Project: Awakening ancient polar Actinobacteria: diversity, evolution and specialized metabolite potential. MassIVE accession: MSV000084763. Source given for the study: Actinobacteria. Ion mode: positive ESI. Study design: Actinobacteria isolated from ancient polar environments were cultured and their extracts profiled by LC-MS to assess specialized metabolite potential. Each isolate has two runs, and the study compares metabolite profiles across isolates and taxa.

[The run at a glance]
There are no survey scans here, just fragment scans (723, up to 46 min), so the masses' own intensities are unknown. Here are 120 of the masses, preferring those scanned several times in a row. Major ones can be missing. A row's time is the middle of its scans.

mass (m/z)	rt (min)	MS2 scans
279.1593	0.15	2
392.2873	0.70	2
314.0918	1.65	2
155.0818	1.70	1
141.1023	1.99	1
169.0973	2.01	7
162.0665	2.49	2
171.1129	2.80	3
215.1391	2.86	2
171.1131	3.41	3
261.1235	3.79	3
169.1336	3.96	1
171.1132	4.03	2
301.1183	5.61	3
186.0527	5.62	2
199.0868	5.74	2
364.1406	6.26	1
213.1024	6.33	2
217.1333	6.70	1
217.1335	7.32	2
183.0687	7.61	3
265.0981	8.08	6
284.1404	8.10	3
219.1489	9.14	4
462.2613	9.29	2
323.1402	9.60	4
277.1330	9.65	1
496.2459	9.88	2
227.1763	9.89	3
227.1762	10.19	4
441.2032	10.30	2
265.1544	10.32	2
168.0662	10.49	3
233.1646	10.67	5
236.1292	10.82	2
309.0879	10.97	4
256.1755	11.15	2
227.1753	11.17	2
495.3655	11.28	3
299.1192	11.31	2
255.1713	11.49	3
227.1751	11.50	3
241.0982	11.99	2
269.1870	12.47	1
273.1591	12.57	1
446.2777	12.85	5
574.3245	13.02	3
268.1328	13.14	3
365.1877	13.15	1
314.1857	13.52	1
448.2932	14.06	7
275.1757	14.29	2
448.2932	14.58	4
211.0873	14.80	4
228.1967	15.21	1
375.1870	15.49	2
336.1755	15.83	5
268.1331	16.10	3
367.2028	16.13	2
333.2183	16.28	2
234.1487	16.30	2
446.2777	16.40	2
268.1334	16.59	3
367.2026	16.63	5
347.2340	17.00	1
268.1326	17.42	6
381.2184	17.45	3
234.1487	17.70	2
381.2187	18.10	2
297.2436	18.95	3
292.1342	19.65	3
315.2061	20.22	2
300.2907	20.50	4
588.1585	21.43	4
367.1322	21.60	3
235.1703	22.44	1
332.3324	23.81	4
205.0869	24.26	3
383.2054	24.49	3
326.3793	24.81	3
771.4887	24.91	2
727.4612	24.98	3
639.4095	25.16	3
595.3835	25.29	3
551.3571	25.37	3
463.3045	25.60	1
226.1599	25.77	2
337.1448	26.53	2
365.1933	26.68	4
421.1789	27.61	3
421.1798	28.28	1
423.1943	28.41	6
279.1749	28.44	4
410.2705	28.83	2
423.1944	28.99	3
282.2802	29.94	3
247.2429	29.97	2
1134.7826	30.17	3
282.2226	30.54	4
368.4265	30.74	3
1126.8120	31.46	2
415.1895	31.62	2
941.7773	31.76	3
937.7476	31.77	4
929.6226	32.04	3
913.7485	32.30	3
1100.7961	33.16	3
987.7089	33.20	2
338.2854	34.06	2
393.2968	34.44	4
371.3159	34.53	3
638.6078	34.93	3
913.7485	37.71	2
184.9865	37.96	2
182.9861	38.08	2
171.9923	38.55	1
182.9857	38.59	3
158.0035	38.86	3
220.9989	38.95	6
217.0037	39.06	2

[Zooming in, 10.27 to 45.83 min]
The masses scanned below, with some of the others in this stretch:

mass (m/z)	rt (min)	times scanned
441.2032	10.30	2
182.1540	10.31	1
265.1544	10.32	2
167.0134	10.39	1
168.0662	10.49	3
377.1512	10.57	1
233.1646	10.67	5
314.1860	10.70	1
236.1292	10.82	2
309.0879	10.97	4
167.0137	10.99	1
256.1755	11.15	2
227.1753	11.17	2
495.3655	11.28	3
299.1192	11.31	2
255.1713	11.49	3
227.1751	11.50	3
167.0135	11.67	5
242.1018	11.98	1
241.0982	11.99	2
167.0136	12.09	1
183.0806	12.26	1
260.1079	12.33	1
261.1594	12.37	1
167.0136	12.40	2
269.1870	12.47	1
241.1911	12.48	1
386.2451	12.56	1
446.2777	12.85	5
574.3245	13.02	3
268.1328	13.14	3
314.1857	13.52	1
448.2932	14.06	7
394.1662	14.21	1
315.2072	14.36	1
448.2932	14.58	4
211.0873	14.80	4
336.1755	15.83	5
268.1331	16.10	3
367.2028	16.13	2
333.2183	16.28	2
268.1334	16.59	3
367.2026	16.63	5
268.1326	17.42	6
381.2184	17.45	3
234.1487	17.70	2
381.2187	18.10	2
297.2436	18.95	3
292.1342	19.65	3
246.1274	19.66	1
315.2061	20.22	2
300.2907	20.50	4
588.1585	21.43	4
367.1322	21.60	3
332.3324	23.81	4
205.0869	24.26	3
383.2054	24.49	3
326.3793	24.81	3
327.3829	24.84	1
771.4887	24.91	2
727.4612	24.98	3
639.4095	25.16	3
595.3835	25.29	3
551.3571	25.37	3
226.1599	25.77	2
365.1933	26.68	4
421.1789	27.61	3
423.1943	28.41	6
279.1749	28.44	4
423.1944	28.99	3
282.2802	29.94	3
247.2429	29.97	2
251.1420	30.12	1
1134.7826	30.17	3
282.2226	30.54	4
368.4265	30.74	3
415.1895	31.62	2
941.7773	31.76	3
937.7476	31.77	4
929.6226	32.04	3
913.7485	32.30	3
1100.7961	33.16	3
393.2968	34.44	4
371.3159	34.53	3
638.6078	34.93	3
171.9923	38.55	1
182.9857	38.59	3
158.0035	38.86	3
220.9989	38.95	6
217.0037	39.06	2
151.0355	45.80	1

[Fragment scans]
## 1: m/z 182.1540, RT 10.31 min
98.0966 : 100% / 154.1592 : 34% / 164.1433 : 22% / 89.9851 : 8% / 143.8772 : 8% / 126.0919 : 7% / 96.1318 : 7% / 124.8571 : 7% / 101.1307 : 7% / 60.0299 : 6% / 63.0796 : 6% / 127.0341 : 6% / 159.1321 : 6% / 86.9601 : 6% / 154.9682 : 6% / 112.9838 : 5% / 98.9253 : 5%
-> Ion formula C11H20NO+; adduct and structure open. May be an in-source fragment.
Fragment ions:
  98.0966: C6H12N+ (C5H8O lost)
  126.0919: C7H12NO+ (C4H8 lost)
  154.1592: C10H20N+ (CO lost)
  164.1433: C11H18N+ (H2O lost)

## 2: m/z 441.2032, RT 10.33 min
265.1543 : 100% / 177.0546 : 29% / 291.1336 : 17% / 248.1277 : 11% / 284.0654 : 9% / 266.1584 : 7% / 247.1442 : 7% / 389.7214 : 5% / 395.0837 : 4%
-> Tentatively Diferuloyl putrescine, COc1cc(C=CC(=O)NCCCCNC(=O)C=Cc2ccc(O)c(OC)c2)ccc1O (C24H28N2O6, [M+H]+). Likely class: Cinnamic acids and derivatives.
Fragment ions:
  177.0546: C10H9O3+
  247.1442: C14H19N2O2+ (C10H10O4 lost)
  248.1277: C14H18NO3+ (C10H11NO3 lost)
  265.1543: C14H21N2O3+ (C10H8O3 lost)
  291.1336: C15H19N2O4+ (C9H10O2 lost)
Structure candidates for C24H28N2O6 [M+H]+, most likely first:
  Diferuloyl putrescine, COc1cc(C=CC(=O)NCCCCNC(=O)C=Cc2ccc(O)c(OC)c2)ccc1O: 0.56
  COc1ccc(C=CC(=O)NCCCCNC(=O)C=Cc2ccc(OC)c(O)c2)cc1O: 0.04
  something else: 0.40

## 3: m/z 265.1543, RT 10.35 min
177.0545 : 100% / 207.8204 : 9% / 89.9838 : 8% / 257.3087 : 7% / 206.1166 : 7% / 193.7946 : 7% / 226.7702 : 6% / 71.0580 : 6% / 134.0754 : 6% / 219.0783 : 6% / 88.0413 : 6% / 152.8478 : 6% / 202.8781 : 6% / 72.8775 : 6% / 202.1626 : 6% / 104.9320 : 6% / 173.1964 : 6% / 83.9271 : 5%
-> [M+H]+ of C14H20N2O3; a weak lead is Feruloylputrescine, COc1cc(C=CC(=O)NCCCCN)ccc1O or something close to it. A better scan would help confirm this.
Fragment ions:
  177.0545: C10H9O3+ (C4H12N2 lost)
Structure candidates for C14H20N2O3 [M+H]+, most likely first:
  Feruloylputrescine, COc1cc(C=CC(=O)NCCCCN)ccc1O: 0.24
  COc1ccc(C=CC(=O)NCCCCN)cc1O: 0.03
  something else: 0.73

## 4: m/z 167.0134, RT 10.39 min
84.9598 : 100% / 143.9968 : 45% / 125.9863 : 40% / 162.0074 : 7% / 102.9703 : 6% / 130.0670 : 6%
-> Reads as inorganic or metal-containing ion.

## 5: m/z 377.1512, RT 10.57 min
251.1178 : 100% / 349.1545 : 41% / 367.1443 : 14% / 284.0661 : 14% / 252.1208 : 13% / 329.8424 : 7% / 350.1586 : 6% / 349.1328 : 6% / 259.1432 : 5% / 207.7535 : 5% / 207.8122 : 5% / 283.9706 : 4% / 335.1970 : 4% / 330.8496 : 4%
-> Tentative composition C22H21N2O4+.
Fragment ions:
  251.1178: C16H15N2O+ (C6H6O3 lost)
  349.1545: C21H21N2O3+ (CO lost)

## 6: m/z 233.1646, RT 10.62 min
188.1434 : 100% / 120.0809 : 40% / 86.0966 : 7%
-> Tentative composition C14H21N2O+. The call may need more than this one scan.
Fragment ions:
  86.0966: C5H12N+ (C9H9NO lost)
  120.0809: C8H10N+ (C6H11NO lost)
  188.1434: C13H18N+ (CH3NO lost)

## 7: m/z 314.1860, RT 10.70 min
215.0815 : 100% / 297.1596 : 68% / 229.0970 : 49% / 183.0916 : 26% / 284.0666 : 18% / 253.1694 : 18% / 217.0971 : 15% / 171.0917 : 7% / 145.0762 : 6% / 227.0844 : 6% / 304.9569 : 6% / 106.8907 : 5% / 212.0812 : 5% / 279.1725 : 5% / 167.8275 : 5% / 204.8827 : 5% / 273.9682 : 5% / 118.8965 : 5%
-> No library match. Formula: undetermined. Neutral losses: NH3 to 297.1596. Fragments with one fitting formula: 171.0917 C11H11N2+, 145.0762 C9H9N2+.

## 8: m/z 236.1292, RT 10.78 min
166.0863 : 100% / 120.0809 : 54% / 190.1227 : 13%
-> Tentatively Phe-C4:0, CCCC(=O)NC(Cc1ccccc1)C(=O)O (C13H17NO3, [M+H]+). Likely class: Carboxylic acids and derivatives.
Fragment ions:
  120.0809: C8H10N+ (C5H8O3 lost)
  166.0863: C9H12NO2+ (C4H6O lost)
  190.1227: C12H16NO+ (CH2O2 lost)
Structure candidates for C13H17NO3 [M+H]+, most likely first:
  Phe-C4:0, CCCC(=O)NC(Cc1ccccc1)C(=O)O: 0.52
  2-(2-methylpropanoylamino)-3-phenylpropanoic acid, CC(C)C(=O)NC(Cc1ccccc1)C(=O)O: 0.18
  something else: 0.30

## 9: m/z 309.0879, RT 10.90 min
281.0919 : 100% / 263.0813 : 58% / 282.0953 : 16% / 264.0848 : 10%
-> Likely Flazin, O=C(O)c1cc2c([nH]c3ccccc32)c(-c2ccc(CO)o2)n1 (C17H12N2O4, [M+H]+).
Fragment ions:
  263.0813: C16H11N2O2+ (CH2O2 lost)
  281.0919: C16H13N2O3+ (CO lost)
Structure candidates for C17H12N2O4 [M+H]+, most likely first:
  Flazin, O=C(O)c1cc2c([nH]c3ccccc32)c(-c2ccc(CO)o2)n1: 0.76
  something else: 0.24

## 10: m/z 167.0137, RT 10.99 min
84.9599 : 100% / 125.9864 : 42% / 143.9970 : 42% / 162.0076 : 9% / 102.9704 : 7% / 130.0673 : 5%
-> Reads as inorganic or metal-containing ion.

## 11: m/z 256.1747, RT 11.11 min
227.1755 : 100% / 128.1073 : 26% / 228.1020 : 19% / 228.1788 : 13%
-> Ion C13H23N2O3+, likely [M+H]+ of C13H22N2O3; structure open. The selected precursor is its M+1 isotope peak.

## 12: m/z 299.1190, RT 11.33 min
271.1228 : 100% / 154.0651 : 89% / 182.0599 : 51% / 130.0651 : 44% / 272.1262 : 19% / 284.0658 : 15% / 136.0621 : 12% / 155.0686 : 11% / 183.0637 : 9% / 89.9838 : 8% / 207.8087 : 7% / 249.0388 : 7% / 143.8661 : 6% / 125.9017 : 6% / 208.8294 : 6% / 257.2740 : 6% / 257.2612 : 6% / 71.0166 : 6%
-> Tentative composition C20H15N2O+. The call may need more than this one scan.
Fragment ions:
  130.0651: C9H8N+ (C11H7NO lost)
  154.0651: C11H8N+ (C9H7NO lost)
  182.0599: C12H8NO+ (C8H7N lost)
  271.1228: C19H15N2+ (CO lost)

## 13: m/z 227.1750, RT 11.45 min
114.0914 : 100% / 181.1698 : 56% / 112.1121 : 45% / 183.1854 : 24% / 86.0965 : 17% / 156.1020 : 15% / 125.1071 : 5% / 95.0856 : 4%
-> Tentative composition C12H23N2O2+. Likely class: Carboxylic acids and derivatives.
Fragment ions:
  86.0965: C5H12N+ (C7H11NO2 lost)
  95.0856: C7H11+ (C5H12N2O2 lost)
  112.1121: C7H14N+ (C5H9NO2 lost)
  114.0914: C6H12NO+ (C6H11NO lost)
  125.1071: C7H13N2+ (C5H10O2 lost)
  156.1020: C8H14NO2+ (C4H9N lost)
  181.1698: C11H21N2+ (CH2O2 lost)
  183.1854: C11H23N2+ (CO2 lost)

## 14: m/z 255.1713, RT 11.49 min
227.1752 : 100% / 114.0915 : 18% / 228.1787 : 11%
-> Ion C13H23N2O3+, likely [M+H]+ of C13H22N2O3; structure open. Likely class: Carboxylic acids and derivatives.
Fragment ions:
  114.0915: C6H12NO+ (C7H11NO2 lost)
  227.1752: C12H23N2O2+ (CO lost)

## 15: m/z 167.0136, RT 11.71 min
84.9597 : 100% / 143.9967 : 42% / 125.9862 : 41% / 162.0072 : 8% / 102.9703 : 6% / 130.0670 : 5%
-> Reads as inorganic or metal-containing ion.

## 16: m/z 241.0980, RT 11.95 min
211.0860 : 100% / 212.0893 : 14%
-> Tentative composition C14H13N2O2+. A better scan would help confirm this.

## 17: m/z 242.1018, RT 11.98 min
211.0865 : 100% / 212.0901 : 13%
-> Tentative composition C14H13N2O2+. The selected precursor is its M+1 isotope peak.

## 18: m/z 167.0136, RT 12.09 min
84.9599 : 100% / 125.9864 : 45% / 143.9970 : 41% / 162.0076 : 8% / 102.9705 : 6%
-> Reads as inorganic or metal-containing ion.

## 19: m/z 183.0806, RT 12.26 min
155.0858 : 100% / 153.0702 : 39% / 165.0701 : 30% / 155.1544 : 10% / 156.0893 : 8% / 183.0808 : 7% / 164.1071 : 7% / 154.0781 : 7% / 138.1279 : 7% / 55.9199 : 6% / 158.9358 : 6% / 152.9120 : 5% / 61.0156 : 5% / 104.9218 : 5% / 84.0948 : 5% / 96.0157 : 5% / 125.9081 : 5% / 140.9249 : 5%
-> Ion formula C13H11O+; adduct and structure open. A better scan would help confirm this.
Fragment ions:
  153.0702: C12H9+ (CH2O lost)
  155.0858: C12H11+ (CO lost)
  165.0701: C13H9+ (H2O lost)
  183.0808: precursor

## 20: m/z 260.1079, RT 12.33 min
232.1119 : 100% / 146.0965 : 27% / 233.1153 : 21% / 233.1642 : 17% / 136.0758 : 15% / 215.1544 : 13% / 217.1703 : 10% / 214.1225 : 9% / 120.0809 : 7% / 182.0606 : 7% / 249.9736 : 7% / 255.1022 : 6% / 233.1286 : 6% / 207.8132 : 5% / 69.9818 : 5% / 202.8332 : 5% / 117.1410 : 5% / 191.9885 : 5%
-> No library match. Candidate ion formulas, none certain: C18H14NO+ 0.59. If C18H14NO+: peaks explained: 232.1119 C17H14N+, 182.0606 C12H8NO+. Neutral losses: CO to 232.1119.

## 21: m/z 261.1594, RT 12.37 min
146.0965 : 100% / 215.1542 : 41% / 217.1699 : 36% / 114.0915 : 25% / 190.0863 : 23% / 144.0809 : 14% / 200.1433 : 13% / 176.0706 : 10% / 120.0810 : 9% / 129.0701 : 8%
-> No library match. Formula: undetermined. Neutral losses: CO2 to 217.1699, CH2O2 to 215.1542. Fragments with one fitting formula: 146.0965 C10H12N+, 144.0809 C10H10N+, 129.0701 C10H9+, 120.0810 C8H10N+, 114.0915 C6H12NO+.

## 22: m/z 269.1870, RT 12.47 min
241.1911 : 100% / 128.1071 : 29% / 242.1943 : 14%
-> Tentative composition C14H25N2O3+.
Fragment ions:
  128.1071: C7H14NO+ (C7H11NO2 lost)
  241.1911: C13H25N2O2+ (CO lost)

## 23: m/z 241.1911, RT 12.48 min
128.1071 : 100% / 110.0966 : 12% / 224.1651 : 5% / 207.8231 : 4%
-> Tentative composition C13H25N2O2+. A better scan would help confirm this.
Fragment ions:
  110.0966: C7H12N+ (C6H13NO2 lost)
  128.1071: C7H14NO+ (C6H11NO lost)
  224.1651: C13H22NO2+ (NH3 lost)

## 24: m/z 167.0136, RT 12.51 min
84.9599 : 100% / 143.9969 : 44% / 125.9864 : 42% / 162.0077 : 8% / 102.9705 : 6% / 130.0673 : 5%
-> Reads as inorganic or metal-containing ion.

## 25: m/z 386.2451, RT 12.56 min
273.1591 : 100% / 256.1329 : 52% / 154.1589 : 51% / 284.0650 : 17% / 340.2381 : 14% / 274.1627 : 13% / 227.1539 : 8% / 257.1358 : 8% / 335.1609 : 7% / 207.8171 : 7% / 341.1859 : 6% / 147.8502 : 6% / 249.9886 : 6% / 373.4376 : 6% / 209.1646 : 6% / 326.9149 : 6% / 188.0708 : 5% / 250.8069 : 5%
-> Ion C22H32N3O3+, likely [M+H]+ of C22H31N3O3; structure open.

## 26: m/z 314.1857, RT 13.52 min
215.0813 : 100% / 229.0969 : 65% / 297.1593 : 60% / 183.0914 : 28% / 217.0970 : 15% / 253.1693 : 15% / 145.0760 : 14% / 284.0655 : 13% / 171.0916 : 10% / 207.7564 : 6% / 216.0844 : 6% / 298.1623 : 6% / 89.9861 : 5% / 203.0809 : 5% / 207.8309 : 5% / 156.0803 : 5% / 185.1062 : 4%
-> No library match. Formula: undetermined. Neutral losses: NH3 to 297.1593. Fragments with one fitting formula: 171.0916 C11H11N2+, 145.0760 C9H9N2+.

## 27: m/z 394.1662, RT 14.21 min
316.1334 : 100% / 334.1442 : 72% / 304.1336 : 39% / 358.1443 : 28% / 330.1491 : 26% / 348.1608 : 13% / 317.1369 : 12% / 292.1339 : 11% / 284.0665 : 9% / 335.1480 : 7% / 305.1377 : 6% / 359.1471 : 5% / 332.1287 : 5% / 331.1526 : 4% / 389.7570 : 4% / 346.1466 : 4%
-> Ion C23H24NO5+, likely [M+H]+ of C23H23NO5; structure open.
Fragment ions:
  292.1339: C19H18NO2+ (C4H6O3 lost)
  304.1336: C20H18NO2+ (C3H6O3 lost)
  316.1334: C21H18NO2+ (C2H6O3 lost)
  330.1491: C22H20NO2+ (CH2O2 + H2O lost)
  332.1287: C21H18NO3+ (C2H6O2 lost)
  334.1442: C21H20NO3+ (C2H4O2 lost)
  348.1608: C22H22NO3+ (CH2O2 lost)
  358.1443: C23H20NO3+ (2 H2O lost)

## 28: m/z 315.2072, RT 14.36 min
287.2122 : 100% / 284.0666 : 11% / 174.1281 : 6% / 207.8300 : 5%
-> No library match. Candidate ion formulas, none certain: C19H27N2O2+ 0.13. Neutral losses: CO to 287.2122. Fragments with one fitting formula: 174.1281 C12H16N+.

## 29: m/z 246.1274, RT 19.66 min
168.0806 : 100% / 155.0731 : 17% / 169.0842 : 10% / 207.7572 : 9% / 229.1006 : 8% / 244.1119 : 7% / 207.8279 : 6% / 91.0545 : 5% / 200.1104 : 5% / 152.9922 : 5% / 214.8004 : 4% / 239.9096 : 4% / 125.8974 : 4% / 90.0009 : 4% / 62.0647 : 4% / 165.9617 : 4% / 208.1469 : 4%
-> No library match. Candidate ion formulas, none certain: C10H20N3O2S+ 0.56. If right, neutral C10H19N3O2S, [M+H]+. If C10H20N3O2S+: assigned ions: 229.1006 C10H17N2O2S+, 168.0806 C4H14N3O2S+, 91.0545 C7H7+, 90.0009 C2H4NOS+. Neutral losses: C6H6 to 168.0806.

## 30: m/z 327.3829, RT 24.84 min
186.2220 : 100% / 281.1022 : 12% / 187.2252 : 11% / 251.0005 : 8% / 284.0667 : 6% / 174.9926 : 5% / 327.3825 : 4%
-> [M]+ of C22H48N; a weak lead is dodecyl-dimethyl-octylazanium, CCCCCCCCCCCC[N+](C)(C)CCCCCCCC or something close to it. Likely class: Organonitrogen compounds. The selected precursor is its M+1 isotope peak.

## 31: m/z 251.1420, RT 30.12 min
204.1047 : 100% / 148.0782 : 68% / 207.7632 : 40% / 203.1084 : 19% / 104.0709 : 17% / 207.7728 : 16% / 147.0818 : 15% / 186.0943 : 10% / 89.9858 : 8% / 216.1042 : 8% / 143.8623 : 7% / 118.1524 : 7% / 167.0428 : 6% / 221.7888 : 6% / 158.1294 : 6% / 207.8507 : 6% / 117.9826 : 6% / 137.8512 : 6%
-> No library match. Formula: undetermined. Fragments with one fitting formula: 104.0709 C4H10NO2+.

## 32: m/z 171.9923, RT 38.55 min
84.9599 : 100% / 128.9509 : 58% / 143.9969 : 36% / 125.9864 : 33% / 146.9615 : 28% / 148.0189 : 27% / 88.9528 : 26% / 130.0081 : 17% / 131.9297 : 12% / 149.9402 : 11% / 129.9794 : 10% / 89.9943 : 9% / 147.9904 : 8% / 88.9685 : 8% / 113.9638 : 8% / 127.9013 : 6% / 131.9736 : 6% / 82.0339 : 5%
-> Reads as inorganic or metal-containing ion.

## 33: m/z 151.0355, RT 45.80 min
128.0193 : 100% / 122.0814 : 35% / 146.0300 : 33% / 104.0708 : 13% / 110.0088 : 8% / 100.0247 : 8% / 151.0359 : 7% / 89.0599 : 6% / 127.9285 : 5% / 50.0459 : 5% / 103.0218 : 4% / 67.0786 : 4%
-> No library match. Formula: undetermined.

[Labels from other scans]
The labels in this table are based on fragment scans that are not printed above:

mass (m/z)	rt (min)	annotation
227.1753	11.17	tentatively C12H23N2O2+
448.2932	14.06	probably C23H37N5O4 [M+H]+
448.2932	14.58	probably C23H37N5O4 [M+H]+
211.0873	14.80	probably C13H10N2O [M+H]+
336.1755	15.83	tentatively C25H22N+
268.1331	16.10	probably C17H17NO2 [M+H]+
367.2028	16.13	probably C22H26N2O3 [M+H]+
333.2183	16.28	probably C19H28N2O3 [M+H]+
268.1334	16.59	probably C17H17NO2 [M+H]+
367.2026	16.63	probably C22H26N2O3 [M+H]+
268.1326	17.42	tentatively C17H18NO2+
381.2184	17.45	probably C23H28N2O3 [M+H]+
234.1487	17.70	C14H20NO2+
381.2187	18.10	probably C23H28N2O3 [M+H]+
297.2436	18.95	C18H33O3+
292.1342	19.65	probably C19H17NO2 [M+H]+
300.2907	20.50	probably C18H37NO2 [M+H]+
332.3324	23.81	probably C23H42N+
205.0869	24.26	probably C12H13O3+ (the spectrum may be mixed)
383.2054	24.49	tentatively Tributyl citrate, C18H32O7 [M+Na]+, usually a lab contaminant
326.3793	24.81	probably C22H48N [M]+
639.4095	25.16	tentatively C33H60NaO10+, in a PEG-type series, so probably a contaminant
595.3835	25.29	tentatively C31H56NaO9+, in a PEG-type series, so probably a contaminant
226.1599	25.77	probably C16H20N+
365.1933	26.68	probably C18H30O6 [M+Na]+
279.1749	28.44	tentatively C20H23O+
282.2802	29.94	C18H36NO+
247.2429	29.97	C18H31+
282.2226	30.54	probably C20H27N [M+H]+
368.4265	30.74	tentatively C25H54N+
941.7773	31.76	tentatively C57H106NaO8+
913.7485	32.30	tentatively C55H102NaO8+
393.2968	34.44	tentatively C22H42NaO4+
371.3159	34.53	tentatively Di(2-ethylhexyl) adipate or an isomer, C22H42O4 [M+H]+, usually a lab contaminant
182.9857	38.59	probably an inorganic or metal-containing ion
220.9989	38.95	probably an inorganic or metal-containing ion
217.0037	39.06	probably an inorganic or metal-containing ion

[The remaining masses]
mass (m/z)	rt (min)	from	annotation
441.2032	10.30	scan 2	tentatively Diferuloyl putrescine, C24H28N2O6 [M+H]+
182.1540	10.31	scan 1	probably C11H20NO+
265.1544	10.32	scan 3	tentatively Feruloylputrescine or an isomer, C14H20N2O3 [M+H]+
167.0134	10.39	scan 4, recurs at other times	probably an inorganic or metal-containing ion (perhaps background, or a peak's tail)
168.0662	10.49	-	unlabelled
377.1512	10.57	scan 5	tentatively C22H21N2O4+
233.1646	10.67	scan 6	tentatively C14H21N2O+
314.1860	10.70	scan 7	unlabelled
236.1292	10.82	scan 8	tentatively Phe-C4:0, C13H17NO3 [M+H]+
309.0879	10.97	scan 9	likely Flazin, C17H12N2O4 [M+H]+
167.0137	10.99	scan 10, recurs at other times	probably an inorganic or metal-containing ion (perhaps background, or a peak's tail)
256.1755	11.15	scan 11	perhaps an isotope peak of C13H23N2O3+
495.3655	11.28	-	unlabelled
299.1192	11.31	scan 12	tentatively C20H15N2O+
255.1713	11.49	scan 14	probably C13H22N2O3 [M+H]+
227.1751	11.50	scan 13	tentatively C12H23N2O2+
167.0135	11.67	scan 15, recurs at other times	probably an inorganic or metal-containing ion (perhaps background, or a peak's tail)
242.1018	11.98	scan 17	perhaps an isotope peak of C14H13N2O2+
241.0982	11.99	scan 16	tentatively C14H13N2O2+
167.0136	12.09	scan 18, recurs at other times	probably an inorganic or metal-containing ion (perhaps background, or a peak's tail)
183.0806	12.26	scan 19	probably C13H11O+
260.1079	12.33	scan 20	unlabelled
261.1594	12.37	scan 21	unlabelled
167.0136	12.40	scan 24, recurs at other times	probably an inorganic or metal-containing ion (perhaps background, or a peak's tail)
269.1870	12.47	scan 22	tentatively C14H25N2O3+
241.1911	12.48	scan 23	tentatively C13H25N2O2+
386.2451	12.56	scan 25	probably C22H31N3O3 [M+H]+
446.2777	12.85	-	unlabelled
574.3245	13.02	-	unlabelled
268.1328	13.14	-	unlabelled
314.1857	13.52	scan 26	unlabelled
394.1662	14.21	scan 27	probably C23H23NO5 [M+H]+
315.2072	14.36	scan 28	unlabelled
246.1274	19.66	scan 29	unlabelled
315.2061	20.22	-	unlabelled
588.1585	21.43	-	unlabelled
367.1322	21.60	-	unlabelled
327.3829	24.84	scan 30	perhaps an isotope peak of C22H48N+
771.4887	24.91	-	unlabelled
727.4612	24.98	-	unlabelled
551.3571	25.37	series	probably an ethoxylated polymer, one of a series 44.026 Da apart in neutral mass
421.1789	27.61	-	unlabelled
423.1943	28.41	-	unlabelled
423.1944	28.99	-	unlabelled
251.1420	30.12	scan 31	unlabelled
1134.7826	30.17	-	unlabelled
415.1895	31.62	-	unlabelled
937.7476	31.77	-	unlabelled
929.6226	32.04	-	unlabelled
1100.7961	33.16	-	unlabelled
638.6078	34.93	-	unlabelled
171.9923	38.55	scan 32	probably an inorganic or metal-containing ion
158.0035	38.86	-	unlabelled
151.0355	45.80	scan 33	unlabelled